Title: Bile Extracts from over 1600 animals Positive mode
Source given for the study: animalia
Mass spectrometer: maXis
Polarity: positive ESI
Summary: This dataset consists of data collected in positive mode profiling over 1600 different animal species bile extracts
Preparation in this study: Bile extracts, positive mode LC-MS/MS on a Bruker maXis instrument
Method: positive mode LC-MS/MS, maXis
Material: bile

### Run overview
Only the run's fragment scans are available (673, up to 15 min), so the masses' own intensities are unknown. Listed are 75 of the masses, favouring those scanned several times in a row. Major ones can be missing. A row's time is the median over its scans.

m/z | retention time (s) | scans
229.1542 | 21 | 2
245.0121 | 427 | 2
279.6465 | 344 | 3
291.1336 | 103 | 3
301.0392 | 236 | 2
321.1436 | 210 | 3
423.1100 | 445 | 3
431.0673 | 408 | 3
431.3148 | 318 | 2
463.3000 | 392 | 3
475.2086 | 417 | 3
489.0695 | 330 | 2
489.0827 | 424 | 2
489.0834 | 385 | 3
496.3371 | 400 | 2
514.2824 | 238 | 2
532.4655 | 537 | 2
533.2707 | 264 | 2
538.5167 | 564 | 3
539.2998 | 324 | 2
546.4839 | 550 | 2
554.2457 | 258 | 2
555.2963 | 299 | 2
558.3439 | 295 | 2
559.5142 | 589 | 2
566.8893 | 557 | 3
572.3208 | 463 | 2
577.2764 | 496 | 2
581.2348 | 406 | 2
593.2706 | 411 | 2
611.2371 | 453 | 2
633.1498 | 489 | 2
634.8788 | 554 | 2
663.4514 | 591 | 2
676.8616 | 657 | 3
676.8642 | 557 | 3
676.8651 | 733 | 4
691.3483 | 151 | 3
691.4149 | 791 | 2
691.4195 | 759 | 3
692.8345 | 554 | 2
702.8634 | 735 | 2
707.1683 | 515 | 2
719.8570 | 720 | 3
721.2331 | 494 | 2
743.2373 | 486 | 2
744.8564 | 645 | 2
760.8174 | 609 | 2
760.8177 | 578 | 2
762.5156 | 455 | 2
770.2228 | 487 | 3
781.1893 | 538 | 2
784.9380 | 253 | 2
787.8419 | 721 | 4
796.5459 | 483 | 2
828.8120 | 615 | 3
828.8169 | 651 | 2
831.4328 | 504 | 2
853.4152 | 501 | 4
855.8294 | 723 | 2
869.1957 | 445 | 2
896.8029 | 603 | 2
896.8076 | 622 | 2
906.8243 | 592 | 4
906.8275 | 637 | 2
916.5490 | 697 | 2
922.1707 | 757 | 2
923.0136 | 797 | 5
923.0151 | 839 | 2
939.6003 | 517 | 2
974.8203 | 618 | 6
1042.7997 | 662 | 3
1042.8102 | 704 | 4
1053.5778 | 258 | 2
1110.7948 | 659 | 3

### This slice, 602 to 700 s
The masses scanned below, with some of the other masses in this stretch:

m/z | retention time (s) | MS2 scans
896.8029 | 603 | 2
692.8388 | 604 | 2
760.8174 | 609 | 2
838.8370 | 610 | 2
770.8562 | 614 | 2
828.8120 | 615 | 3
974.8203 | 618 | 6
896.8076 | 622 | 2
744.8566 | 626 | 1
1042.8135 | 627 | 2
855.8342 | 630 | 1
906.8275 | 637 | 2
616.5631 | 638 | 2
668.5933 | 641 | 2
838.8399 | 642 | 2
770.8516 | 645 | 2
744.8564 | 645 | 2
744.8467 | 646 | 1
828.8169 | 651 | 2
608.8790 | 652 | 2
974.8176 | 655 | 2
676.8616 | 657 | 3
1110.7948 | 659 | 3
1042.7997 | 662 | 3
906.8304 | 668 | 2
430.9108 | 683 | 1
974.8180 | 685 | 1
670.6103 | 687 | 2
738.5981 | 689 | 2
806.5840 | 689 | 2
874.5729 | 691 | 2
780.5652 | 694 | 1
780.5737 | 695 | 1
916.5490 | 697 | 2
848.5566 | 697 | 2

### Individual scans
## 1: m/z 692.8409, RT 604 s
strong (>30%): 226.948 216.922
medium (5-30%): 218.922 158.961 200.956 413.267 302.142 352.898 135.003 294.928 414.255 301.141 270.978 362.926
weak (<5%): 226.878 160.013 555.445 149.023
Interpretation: Likely inorganic or metal-containing ion.

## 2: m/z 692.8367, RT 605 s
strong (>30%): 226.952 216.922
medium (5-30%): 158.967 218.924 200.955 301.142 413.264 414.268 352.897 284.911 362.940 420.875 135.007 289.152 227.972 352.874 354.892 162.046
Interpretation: Likely inorganic or metal-containing ion.

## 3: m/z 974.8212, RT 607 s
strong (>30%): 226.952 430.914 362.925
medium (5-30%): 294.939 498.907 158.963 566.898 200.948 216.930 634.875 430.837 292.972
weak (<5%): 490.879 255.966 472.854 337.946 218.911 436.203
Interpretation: Best ion formula, uncertain: C63H108NO6+. This scan alone may not settle the call. Some main peaks are unassigned, so the spectrum may be mixed.

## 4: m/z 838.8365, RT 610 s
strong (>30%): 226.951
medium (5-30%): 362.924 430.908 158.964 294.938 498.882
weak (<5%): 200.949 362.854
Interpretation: Likely salt cluster ion.

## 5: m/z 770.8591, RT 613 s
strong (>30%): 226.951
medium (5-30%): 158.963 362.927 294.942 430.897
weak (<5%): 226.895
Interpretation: Likely salt cluster ion: C11H7O18F6Na10+.

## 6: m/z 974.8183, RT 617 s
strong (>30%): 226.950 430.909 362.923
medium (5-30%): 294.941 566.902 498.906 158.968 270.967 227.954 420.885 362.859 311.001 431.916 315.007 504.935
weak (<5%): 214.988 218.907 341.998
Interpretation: Best ion formula, uncertain: C63H108NO6+. This scan alone may not settle the call. Some main peaks are unassigned, so the spectrum may be mixed.

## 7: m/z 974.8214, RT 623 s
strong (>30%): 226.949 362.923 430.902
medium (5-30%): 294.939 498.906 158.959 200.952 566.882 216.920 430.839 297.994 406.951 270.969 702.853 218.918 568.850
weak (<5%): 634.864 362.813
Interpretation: Best ion formula, uncertain: C63H108NO6+. This scan alone may not settle the call. Some main peaks are unassigned, so the spectrum may be mixed.

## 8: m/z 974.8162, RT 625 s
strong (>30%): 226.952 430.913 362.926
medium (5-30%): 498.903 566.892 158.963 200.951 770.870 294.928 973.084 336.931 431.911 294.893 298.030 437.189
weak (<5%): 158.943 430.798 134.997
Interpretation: Likely salt cluster ion.

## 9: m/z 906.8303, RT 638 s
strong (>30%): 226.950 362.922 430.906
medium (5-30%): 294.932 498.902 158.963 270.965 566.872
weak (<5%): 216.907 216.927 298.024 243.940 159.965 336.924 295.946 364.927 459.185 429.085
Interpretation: Likely salt cluster ion. This scan alone may not settle the call.

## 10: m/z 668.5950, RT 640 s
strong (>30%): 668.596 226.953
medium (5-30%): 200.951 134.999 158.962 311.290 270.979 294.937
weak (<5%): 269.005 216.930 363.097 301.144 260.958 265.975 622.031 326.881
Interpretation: Likely inorganic or metal-containing ion.

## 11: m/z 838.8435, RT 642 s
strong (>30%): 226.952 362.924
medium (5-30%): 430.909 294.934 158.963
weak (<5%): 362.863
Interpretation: Likely salt cluster ion.

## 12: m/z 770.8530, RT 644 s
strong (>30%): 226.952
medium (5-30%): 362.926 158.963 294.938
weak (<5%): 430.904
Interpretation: Likely salt cluster ion. This scan alone may not settle the call.

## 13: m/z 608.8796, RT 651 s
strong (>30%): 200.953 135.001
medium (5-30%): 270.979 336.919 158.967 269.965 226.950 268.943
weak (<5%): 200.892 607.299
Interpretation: Likely inorganic or metal-containing ion.

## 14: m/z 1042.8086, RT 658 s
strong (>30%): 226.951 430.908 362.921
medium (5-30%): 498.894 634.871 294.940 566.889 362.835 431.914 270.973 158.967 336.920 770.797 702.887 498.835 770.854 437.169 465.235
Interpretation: Best ion formula, uncertain: C64H109NNaO8+. This ion alone may not settle the call. Some main peaks are unassigned, so the spectrum may be mixed.

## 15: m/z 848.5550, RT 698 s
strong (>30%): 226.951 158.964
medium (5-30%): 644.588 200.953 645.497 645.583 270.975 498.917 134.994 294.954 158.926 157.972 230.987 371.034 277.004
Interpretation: Likely the lipid PC 38:4 (C46H84NO8P, [M+K]+). This ion alone may not settle the call.
Peak formulas, by exact mass: 270.975 C8H9KO6P+ | 226.951 C6H5KO5P+ | 158.926 C2HKO4P+

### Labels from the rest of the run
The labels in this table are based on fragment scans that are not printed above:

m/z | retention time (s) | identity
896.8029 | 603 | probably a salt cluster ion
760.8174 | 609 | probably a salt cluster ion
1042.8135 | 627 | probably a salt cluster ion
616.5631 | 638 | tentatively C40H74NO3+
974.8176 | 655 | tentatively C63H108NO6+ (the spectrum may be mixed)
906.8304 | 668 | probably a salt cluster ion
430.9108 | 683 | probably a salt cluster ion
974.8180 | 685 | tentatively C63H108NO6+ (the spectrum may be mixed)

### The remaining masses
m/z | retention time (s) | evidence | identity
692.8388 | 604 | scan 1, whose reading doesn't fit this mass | unassigned
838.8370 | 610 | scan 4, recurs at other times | probably a salt cluster ion (perhaps background, or a peak's tail)
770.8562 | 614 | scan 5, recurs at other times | probably a salt cluster ion (perhaps background, or a peak's tail)
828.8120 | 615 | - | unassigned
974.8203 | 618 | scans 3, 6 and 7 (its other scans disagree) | tentatively C63H108NO6+ (the spectrum may be mixed)
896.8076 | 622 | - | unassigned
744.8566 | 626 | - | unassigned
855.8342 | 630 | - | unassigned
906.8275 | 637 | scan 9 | probably a salt cluster ion
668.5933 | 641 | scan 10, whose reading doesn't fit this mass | unassigned
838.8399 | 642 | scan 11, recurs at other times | probably a salt cluster ion (perhaps background, or a peak's tail)
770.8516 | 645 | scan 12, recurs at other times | probably a salt cluster ion (perhaps background, or a peak's tail)
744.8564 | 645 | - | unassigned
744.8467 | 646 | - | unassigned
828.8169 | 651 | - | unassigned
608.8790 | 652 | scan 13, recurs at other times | probably an inorganic or metal-containing ion (perhaps background, or a peak's tail)
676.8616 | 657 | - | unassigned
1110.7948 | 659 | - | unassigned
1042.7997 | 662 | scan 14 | tentatively C64H109NNaO8+ (the spectrum may be mixed)
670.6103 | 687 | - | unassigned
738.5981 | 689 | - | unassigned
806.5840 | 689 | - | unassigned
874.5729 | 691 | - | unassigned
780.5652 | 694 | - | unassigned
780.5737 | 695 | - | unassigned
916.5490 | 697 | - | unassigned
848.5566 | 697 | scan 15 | likely PC 38:4, C46H84NO8P [M+K]+